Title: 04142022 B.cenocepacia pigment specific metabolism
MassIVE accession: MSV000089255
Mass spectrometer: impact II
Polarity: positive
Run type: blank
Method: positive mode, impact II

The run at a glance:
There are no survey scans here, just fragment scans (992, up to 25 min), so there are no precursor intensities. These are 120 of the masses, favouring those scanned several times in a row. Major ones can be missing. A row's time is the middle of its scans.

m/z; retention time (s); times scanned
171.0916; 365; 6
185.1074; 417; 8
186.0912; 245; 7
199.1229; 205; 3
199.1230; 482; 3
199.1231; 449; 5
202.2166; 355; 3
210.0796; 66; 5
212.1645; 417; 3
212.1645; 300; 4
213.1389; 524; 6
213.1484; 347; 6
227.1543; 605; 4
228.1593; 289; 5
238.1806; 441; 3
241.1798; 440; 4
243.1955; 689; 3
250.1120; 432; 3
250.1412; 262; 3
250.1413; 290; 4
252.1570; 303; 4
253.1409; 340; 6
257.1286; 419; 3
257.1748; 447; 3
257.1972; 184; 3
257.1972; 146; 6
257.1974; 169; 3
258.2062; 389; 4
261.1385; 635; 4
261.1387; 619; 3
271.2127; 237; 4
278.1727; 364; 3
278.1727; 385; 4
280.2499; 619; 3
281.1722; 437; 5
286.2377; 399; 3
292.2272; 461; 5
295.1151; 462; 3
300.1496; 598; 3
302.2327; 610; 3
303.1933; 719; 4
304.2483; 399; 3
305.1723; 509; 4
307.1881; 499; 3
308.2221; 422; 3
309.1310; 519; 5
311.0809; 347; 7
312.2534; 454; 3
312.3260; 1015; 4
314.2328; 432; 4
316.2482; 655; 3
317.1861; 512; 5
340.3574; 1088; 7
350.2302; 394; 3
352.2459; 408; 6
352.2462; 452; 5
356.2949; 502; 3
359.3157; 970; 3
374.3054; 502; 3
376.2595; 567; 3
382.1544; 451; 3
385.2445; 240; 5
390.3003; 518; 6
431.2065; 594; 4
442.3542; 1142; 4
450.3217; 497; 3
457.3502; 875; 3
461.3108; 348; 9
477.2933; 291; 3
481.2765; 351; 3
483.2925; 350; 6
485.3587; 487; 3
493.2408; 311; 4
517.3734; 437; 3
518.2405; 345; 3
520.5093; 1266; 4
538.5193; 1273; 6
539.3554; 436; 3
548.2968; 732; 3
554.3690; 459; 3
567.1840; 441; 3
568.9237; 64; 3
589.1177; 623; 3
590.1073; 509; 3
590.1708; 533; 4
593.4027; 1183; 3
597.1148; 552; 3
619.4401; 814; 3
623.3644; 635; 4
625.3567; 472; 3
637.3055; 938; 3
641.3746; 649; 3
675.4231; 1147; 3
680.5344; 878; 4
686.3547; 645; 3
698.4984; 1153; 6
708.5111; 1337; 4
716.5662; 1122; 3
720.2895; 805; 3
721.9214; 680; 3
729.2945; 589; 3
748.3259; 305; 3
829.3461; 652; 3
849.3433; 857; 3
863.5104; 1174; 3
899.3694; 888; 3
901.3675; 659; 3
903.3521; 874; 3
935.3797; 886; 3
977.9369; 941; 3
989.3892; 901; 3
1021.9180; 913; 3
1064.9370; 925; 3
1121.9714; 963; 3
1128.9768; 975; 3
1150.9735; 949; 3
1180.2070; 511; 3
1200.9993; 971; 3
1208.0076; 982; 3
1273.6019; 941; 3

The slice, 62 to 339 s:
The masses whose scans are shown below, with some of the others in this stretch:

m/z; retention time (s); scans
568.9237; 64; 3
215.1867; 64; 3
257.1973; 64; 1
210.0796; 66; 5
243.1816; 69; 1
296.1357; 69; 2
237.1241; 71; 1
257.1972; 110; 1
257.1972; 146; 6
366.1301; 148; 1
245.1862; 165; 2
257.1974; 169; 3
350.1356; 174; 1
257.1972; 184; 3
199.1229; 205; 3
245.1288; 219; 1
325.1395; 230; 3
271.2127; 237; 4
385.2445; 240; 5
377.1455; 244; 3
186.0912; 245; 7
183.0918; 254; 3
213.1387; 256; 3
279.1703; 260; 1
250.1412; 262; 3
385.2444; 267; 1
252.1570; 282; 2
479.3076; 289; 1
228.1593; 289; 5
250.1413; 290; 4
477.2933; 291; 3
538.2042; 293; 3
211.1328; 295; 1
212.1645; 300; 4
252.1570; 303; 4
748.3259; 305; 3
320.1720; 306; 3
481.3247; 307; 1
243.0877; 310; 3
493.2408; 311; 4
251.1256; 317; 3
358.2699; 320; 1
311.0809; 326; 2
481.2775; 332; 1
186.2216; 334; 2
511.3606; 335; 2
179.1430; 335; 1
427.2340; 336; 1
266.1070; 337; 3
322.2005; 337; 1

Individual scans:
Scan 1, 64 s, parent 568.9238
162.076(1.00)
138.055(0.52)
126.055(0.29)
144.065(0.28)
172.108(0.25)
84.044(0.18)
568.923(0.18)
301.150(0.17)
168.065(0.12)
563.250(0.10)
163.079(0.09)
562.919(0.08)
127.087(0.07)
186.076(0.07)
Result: Small ions: 172.108 C7H14N3O2+, 168.065 C8H10NO3+, 162.076 C6H12NO4+, 144.065 C6H10NO3+, 138.055 C7H8NO2+, 127.087 C6H11N2O+, 126.055 C6H8NO2+, 84.044 C4H6NO+. Possible markers: 84.044 (glutamate or glutamine fragment).

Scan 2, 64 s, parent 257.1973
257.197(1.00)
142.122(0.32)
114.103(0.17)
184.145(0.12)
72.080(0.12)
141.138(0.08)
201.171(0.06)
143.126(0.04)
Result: Likely formula C12H24N4O2 ([M+H]+, ion C12H25N4O2+).
Annotated peaks:
- 72.080 = C4H10N+ loss of C8H15N3O2
- 114.103 = C5H12N3+ loss of C7H13NO2
- 141.138 = C8H17N2+ loss of C4H8N2O2
- 142.122 = C8H16NO+ loss of C4H9N3O
- 184.145 = C9H18N3O+ loss of C3H7NO
- 201.171 = C9H21N4O+ loss of C3H4O
- 257.197 = C12H25N4O2+ (precursor)

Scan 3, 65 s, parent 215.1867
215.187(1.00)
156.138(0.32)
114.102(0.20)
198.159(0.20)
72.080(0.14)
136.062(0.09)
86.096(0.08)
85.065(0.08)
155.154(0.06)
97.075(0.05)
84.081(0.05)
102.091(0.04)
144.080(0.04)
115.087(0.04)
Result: Likely formula C10H22N4O ([M+H]+, ion C10H23N4O+).
Structure candidates for C10H22N4O [M+H]+, most likely first:
- 0.10 CC(C)CC(=O)NCCCCNC(=N)N (in silico)
- 0.03 N-[4-(diaminomethylideneamino)butyl]pentanamide, CCCCC(=O)NCCCCNC(=N)N (in silico)
- 0.87 none of these
Annotated peaks:
- 72.080 = C4H10N+ loss of C6H13N3O
- 84.081 = C5H10N+ loss of C5H13N3O
- 85.065 = C5H9O+ loss of C5H14N4
- 86.096 = C5H12N+ loss of C5H11N3O
- 97.075 = C5H9N2+ loss of C5H14N2O
- 102.091 = C5H12NO+ loss of C5H11N3
- 114.102 = C5H12N3+ loss of C5H11NO
- 115.087 = C5H11N2O+ loss of C5H12N2
- 155.154 = C9H19N2+ loss of CH4N2O
- 156.138 = C9H18NO+ loss of CH5N3
- 198.159 = C10H20N3O+ loss of NH3
- 215.187 = C10H23N4O+ (precursor)

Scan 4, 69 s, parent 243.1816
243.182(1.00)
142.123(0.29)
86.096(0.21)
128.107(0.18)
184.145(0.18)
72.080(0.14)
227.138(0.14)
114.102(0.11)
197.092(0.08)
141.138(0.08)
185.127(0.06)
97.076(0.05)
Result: Likely formula C11H22N4O2 ([M+H]+, ion C11H23N4O2+).
Annotated peaks:
- 72.080 = C4H10N+ loss of C7H13N3O2
- 86.096 = C5H12N+ loss of C6H11N3O2
- 97.076 = C5H9N2+ loss of C6H14N2O2
- 114.102 = C5H12N3+ loss of C6H11NO2
- 128.107 = C7H14NO+ loss of C4H9N3O
- 141.138 = C8H17N2+ loss of C3H6N2O2
- 142.123 = C8H16NO+ loss of C3H7N3O
- 184.145 = C9H18N3O+ loss of C2H5NO
- 185.127 = C9H17N2O2+ loss of C2H6N2
- 243.182 = C11H23N4O2+ (precursor)

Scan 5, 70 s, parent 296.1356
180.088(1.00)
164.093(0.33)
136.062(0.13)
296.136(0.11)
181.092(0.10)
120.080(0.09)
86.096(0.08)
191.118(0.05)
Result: Likely formula C12H17N5O4 ([M+H]+, ion C12H18N5O4+). Likely class: Purine nucleosides.
Annotated peaks:
- 86.096 = C5H12N+
- 120.080 = C8H10N+ loss of C4H8N4O4
- 136.062 = C5H6N5+ loss of C7H12O4
- 164.093 = C7H10N5+ loss of C5H8O4
- 180.088 = C7H10N5O+ loss of C5H8O3
- 191.118 = C11H15N2O+ loss of CH3N3O3
- 296.136 = C12H18N5O4+ (precursor)

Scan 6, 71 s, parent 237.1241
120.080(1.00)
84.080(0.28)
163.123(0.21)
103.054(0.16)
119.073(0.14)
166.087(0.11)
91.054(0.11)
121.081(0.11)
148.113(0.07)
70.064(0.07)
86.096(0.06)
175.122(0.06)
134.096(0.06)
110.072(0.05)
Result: Mass differences fit C2H2O3 to 163.123. Ranked ion formulas (unconfirmed): C12H17N2O3+ 0.54. The first would be C12H16N2O3 as [M+H]+. Under C12H17N2O3+: peaks explained: 175.122 C11H15N2+, 163.123 C10H15N2+, 148.113 C10H14N+, 134.096 C9H12N+, 120.080 C8H10N+, 103.054 C8H7+, 91.054 C7H7+, 86.096 C5H12N+, 84.080 C5H10N+, 70.064 C4H8N+.

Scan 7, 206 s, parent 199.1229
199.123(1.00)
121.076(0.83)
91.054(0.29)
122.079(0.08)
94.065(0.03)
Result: Likely formula C13H14N2 ([M+H]+, ion C13H15N2+).
Annotated peaks:
- 91.054 = C7H7+ loss of C6H8N2
- 121.076 = C7H9N2+ loss of C6H6
- 199.123 = C13H15N2+ (precursor)

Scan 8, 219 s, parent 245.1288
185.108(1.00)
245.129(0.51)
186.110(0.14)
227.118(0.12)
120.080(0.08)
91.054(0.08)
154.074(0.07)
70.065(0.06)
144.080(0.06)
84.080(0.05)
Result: Likely formula C14H16N2O2 ([M+H]+, ion C14H17N2O2+).
Annotated peaks:
- 70.065 = C4H8N+ loss of C10H9NO2
- 84.080 = C5H10N+ loss of C9H7NO2
- 91.054 = C7H7+ loss of C7H10N2O2
- 120.080 = C8H10N+ loss of C6H7NO2
- 144.080 = C10H10N+ loss of C4H7NO2
- 185.108 = C12H13N2+ loss of C2H4O2
- 227.118 = C14H15N2O+ loss of H2O
- 245.129 = C14H17N2O2+ (precursor)

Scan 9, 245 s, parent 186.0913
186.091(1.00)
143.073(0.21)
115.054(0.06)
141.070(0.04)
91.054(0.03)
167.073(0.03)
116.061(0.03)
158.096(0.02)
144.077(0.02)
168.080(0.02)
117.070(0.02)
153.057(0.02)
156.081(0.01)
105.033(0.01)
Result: Likely formula C12H11NO ([M+H]+, ion C12H12NO+).
Annotated peaks:
- 91.054 = C7H7+ loss of C5H5NO
- 105.033 = C7H5O+ loss of C5H7N
- 115.054 = C9H7+ loss of C3H5NO
- 116.061 = C9H8+•
- 117.070 = C9H9+ loss of C3H3NO
- 141.070 = C11H9+ loss of CH3NO
- 143.073 = C10H9N+•
- 156.081 = C11H10N+ loss of CH2O
- 158.096 = C11H12N+ loss of CO
- 167.073 = C12H9N+•
- 168.080 = C12H10N+ loss of H2O
- 186.091 = C12H12NO+ (precursor)

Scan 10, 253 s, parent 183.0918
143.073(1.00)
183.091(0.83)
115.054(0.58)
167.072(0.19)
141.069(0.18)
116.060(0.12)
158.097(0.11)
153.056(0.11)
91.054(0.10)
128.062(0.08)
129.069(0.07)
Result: Composition C12H11N2+; not identified further.
Annotated peaks:
- 91.054 = C7H7+ loss of C5H4N2
- 115.054 = C9H7+ loss of C3H4N2
- 129.069 = C10H9+ loss of C2H2N2
- 141.069 = C11H9+ loss of CH2N2
- 143.073 = C10H9N+•
- 153.056 = C11H7N+•
- 167.072 = C12H9N+•
- 183.091 = C12H11N2+ (precursor)

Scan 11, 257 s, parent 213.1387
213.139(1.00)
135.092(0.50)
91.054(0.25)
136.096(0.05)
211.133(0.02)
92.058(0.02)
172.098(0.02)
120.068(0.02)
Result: Likely formula C14H16N2 ([M+H]+, ion C14H17N2+).
Annotated peaks:
- 91.054 = C7H7+ loss of C7H10N2
- 135.092 = C8H11N2+ loss of C6H6

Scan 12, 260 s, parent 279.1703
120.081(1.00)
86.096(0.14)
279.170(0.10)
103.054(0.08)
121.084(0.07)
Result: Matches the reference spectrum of H-Phe-Leu-OH. Formula C15H22N2O3, ion [M+H]+, structure CC(C)CC(NC(=O)C(N)Cc1ccccc1)C(=O)O. Alternative with the same formula: Phenylalanylisoleucine (CCC(C)C(NC(=O)C(N)Cc1ccccc1)C(=O)O).
Annotated peaks:
- 86.096 = C5H12N+ loss of C10H11NO3
- 103.054 = C8H7+ loss of C7H16N2O3
- 120.081 = C8H10N+ loss of C7H13NO3
- 279.170 = C15H23N2O3+ (precursor)

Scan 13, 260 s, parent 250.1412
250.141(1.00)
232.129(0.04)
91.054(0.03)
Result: Composition C12H21NNaO3+; not identified further. A better scan would help confirm this.

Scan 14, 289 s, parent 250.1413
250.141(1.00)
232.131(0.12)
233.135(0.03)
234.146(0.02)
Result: Likely formula C12H21NO3 ([M+Na]+, ion C12H21NNaO3+).
Annotated peaks:
- 232.131 = C12H19NNaO2+ loss of H2O
- 250.141 = C12H21NNaO3+ (precursor)

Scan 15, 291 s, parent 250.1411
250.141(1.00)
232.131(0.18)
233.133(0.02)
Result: Likely formula C12H21NO3 ([M+Na]+, ion C12H21NNaO3+).
Annotated peaks:
- 232.131 = C12H19NNaO2+ loss of H2O
- 250.141 = C12H21NNaO3+ (precursor)

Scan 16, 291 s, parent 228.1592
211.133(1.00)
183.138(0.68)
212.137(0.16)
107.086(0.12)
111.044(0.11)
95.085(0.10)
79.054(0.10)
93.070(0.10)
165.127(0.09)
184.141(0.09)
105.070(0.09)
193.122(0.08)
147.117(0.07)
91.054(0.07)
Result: Elutes with scan 14, and together they fit one molecule, C12H21NO3, as [M+Na]+ there and [M+H]+ here. That would make the ion C12H22NO3+.
Annotated peaks:
- 79.054 = C6H7+ loss of C6H15NO3
- 91.054 = C7H7+
- 93.070 = C7H9+ loss of C5H13NO3
- 95.085 = C7H11+ loss of C5H11NO3
- 105.070 = C8H9+
- 107.086 = C8H11+ loss of C4H11NO3
- 111.044 = C6H7O2+ loss of C6H15NO
- 147.117 = C11H15+
- 165.127 = C11H17O+ loss of CH5NO2
- 183.138 = C11H19O2+ loss of CH3NO
- 193.122 = C12H17O2+ loss of H2O + NH3
- 211.133 = C12H19O3+ loss of NH3

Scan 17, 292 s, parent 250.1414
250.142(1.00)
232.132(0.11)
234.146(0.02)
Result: Composition C12H21NNaO3+; not identified further. This ion alone may not settle the call.

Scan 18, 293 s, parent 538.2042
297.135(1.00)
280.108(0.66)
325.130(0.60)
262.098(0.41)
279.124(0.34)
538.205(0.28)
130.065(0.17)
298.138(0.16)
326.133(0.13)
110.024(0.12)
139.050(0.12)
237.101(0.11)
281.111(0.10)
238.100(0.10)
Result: Small ions: 130.065 C9H8N+, 110.024 C5H4NO2+. Possible markers: 130.065 (indole methylene).

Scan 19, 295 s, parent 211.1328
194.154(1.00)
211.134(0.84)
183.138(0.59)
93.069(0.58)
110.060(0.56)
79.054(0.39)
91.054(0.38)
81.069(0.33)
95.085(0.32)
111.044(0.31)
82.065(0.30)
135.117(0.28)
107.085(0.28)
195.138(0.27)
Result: Composition C12H19O3+; not identified further.
Annotated peaks:
- 79.054 = C6H7+ loss of C6H12O3
- 81.069 = C6H9+ loss of C6H10O3
- 91.054 = C7H7+ loss of C5H12O3
- 93.069 = C7H9+ loss of C5H10O3
- 95.085 = C7H11+ loss of C5H8O3
- 107.085 = C8H11+ loss of C4H8O3
- 111.044 = C6H7O2+ loss of C6H12O
- 135.117 = C10H15+ loss of C2H4O3
- 183.138 = C11H19O2+ loss of CO
- 211.134 = C12H19O3+ (precursor)

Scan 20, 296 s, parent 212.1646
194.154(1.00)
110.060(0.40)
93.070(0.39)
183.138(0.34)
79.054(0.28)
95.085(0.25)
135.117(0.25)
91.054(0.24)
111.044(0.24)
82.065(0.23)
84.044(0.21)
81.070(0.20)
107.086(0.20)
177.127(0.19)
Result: Composition C12H22NO2+; not identified further.
Annotated peaks:
- 79.054 = C6H7+ loss of C6H15NO2
- 81.070 = C6H9+ loss of C6H13NO2
- 82.065 = C5H8N+ loss of C7H14O2
- 84.044 = C4H6NO+ loss of C8H16O
- 91.054 = C7H7+
- 93.070 = C7H9+ loss of C5H13NO2
- 95.085 = C7H11+ loss of C5H11NO2
- 107.086 = C8H11+ loss of C4H11NO2
- 110.060 = C6H8NO+ loss of C6H14O
- 111.044 = C6H7O2+ loss of C6H15N
- 135.117 = C10H15+ loss of C2H7NO2
- 177.127 = C12H17O+ loss of H2O + NH3
- 183.138 = C11H19O2+ loss of CH3N
- 194.154 = C12H20NO+ loss of H2O

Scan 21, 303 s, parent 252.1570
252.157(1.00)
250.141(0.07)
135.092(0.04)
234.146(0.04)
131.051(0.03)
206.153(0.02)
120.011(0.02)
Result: Best ion formula, uncertain: C12H23NNaO3+. A better scan would help confirm this.

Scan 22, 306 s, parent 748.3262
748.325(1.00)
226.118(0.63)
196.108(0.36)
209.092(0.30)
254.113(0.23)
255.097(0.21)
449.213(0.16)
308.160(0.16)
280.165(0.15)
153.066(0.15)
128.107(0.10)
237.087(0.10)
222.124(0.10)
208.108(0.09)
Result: Small ions: 153.066 C7H9N2O2+, 128.107 C7H14NO+.

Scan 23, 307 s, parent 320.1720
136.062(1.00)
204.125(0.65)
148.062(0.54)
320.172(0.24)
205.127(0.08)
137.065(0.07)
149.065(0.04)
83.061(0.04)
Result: Likely formula C15H21N5O3 ([M+H]+, ion C15H22N5O3+).
Annotated peaks:
- 136.062 = C5H6N5+ loss of C10H16O3
- 148.062 = C6H6N5+ loss of C9H16O3
- 204.125 = C10H14N5+ loss of C5H8O3
- 320.172 = C15H22N5O3+ (precursor)

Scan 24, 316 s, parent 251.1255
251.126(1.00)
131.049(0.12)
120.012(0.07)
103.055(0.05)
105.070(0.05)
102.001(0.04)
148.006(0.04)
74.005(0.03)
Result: Composition C12H20NaO4+; not identified further. This ion alone may not settle the call.
Annotated peaks:
- 103.055 = C8H7+
- 105.070 = C8H9+
- 131.049 = C9H7O+
- 251.126 = C12H20NaO4+ (precursor)

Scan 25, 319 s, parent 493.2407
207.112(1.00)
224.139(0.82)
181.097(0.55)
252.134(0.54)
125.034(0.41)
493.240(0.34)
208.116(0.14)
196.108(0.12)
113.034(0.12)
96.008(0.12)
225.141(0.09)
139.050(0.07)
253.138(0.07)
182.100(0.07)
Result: Best ion formula, uncertain: C22H33N6O7+.
Annotated peaks:
- 96.008 = C4H2NO2+
- 113.034 = C4H5N2O2+
- 125.034 = C5H5N2O2+
- 139.050 = C6H7N2O2+
- 181.097 = C9H13N2O2+
- 196.108 = C9H14N3O2+
- 207.112 = C11H15N2O2+
- 224.139 = C11H18N3O2+
- 252.134 = C12H18N3O3+
- 493.240 = C22H33N6O7+ (precursor)

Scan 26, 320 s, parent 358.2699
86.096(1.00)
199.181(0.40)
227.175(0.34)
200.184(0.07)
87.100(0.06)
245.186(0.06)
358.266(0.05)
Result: Likely formula C18H35N3O4 ([M+H]+, ion C18H36N3O4+).
Structure candidates for C18H35N3O4 [M+H]+, most likely first:
- 0.15 Leu-leu-leu, CC(C)CC(N)C(=O)NC(CC(C)C)C(=O)NC(CC(C)C)C(=O)O
- 0.04 Ile-Ile-Ile, CCC(C)C(N)C(=O)NC(C(=O)NC(C(=O)O)C(C)CC)C(C)CC
- 0.81 none of these
Annotated peaks:
- 86.096 = C5H12N+
- 199.181 = C11H23N2O+ loss of C7H13NO3
- 227.175 = C12H23N2O2+ loss of C6H13NO2
- 245.186 = C12H25N2O3+ loss of C6H11NO
- 358.266 = C18H36N3O4+ (precursor)

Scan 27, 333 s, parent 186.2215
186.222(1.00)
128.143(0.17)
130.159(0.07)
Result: Composition C12H28N+; not identified further. A better scan would help confirm this.
Annotated peaks:
- 128.143 = C8H18N+ loss of C4H10
- 130.159 = C8H20N+ loss of C4H8
- 186.222 = C12H28N+ (precursor)

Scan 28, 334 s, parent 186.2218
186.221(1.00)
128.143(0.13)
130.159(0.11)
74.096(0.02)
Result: Composition C12H28N+; not identified further. Likely class: Organonitrogen compounds.
Annotated peaks:
- 74.096 = C4H12N+ loss of C8H16
- 128.143 = C8H18N+ loss of C4H10
- 130.159 = C8H20N+ loss of C4H8
- 186.221 = C12H28N+ (precursor)

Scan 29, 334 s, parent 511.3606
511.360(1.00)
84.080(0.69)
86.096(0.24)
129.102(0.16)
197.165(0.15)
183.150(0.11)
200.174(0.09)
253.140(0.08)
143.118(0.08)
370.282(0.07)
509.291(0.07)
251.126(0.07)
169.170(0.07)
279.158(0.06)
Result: Small ions: 169.170 C10H21N2+, 143.118 C7H15N2O+, 129.102 C6H13N2O+, 86.096 C5H12N+, 84.080 C5H10N+. Possible markers: 86.096 (leucine or isoleucine immonium), 84.080 (lysine or pipecolate immonium). Ranked ion formulas (unconfirmed): C25H47N6O5+ 0.11.

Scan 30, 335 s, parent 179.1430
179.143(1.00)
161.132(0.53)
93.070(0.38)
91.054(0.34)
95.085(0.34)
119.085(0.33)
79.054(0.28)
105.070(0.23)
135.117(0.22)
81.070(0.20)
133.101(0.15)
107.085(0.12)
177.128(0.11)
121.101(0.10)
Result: Composition C12H19O+; not identified further.
Annotated peaks:
- 79.054 = C6H7+ loss of C6H12O
- 81.070 = C6H9+ loss of C6H10O
- 91.054 = C7H7+ loss of C5H12O
- 93.070 = C7H9+ loss of C5H10O
- 95.085 = C7H11+ loss of C5H8O
- 105.070 = C8H9+ loss of C4H10O
- 107.085 = C8H11+ loss of C4H8O
- 119.085 = C9H11+ loss of C3H8O
- 121.101 = C9H13+ loss of C3H6O
- 133.101 = C10H13+ loss of C2H6O
- 135.117 = C10H15+ loss of C2H4O
- 161.132 = C12H17+ loss of H2O
- 179.143 = C12H19O+ (precursor)

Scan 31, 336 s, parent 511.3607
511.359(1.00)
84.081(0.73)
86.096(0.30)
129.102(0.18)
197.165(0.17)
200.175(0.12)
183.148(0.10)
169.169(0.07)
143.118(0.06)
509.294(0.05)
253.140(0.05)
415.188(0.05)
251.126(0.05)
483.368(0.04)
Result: Small ions: 169.169 C10H21N2+, 129.102 C6H13N2O+, 86.096 C5H12N+, 84.081 C5H10N+. Possible markers: 86.096 (leucine or isoleucine immonium), 84.081 (lysine or pipecolate immonium). Ranked ion formulas (unconfirmed): C25H47N6O5+ 0.12.

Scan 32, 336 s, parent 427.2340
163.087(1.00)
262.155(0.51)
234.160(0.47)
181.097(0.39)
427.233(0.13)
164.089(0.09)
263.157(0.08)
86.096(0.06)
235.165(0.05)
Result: Ranked ion formulas (unconfirmed): C23H31N4O4+ 0.72. The first would be C23H30N4O4 as [M+H]+. Under C23H31N4O4+: assigned product ions: 262.155 C14H20N3O2+, 234.160 C13H20N3O+, 181.097 C9H13N2O2+, 163.087 C9H11N2O+, 86.096 C5H12N+.

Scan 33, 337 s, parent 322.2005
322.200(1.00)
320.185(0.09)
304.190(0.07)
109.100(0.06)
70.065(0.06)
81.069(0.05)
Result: Best ion formula, uncertain: C18H28NO4+. A better scan would help confirm this.
Annotated peaks:
- 70.065 = C4H8N+
- 81.069 = C6H9+
- 109.100 = C8H13+
- 304.190 = C18H26NO3+ loss of H2O
- 322.200 = C18H28NO4+ (precursor)

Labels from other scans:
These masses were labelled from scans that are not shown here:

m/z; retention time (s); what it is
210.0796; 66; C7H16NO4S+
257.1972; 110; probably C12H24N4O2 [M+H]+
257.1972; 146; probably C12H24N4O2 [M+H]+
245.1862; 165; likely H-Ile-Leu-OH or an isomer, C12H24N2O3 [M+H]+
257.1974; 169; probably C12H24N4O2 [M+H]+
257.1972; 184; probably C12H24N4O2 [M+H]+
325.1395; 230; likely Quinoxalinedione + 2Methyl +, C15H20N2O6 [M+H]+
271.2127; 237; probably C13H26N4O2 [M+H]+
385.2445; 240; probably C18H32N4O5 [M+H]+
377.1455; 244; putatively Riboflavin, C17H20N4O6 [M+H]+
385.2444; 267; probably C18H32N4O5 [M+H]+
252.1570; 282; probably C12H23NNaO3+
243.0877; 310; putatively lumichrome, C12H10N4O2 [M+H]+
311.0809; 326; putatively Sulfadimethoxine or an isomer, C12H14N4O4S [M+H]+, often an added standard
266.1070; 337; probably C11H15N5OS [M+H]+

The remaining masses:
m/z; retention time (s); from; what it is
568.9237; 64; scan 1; unknown
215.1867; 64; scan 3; probably C10H22N4O [M+H]+
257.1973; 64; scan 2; probably C12H24N4O2 [M+H]+
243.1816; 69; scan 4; probably C11H22N4O2 [M+H]+
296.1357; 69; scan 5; probably C12H17N5O4 [M+H]+
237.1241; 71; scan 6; unknown
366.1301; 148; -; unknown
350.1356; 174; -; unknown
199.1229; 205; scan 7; probably C13H14N2 [M+H]+
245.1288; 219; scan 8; probably C14H16N2O2 [M+H]+
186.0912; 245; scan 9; probably C12H11NO [M+H]+
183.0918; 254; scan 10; C12H11N2+
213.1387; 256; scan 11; probably C14H16N2 [M+H]+
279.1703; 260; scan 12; putatively H-Phe-Leu-OH or an isomer, C15H22N2O3 [M+H]+
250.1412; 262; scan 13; probably C12H21NNaO3+
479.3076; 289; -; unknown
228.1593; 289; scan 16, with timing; probably [M+H]+ of the molecule that gives 250.1413 (C12H21NO3)
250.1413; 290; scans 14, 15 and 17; probably C12H21NO3 [M+Na]+
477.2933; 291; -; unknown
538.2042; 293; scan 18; unknown
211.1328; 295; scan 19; C12H19O3+
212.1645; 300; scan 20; C12H22NO2+
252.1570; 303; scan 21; tentatively C12H23NNaO3+
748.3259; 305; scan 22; unknown
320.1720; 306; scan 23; probably C15H21N5O3 [M+H]+
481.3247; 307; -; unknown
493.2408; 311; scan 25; tentatively C22H33N6O7+
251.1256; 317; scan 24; probably C12H20NaO4+
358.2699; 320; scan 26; probably C18H35N3O4 [M+H]+
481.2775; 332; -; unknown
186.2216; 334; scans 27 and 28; probably C12H28N+
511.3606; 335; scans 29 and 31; unknown
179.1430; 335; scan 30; C12H19O+
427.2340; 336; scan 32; unknown
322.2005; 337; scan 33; tentatively C18H28NO4+

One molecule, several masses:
- At 290 s, 2 masses probably come from one molecule, C12H21NO3: 250.1413 [M+Na]+ and 228.1593 [M+H]+.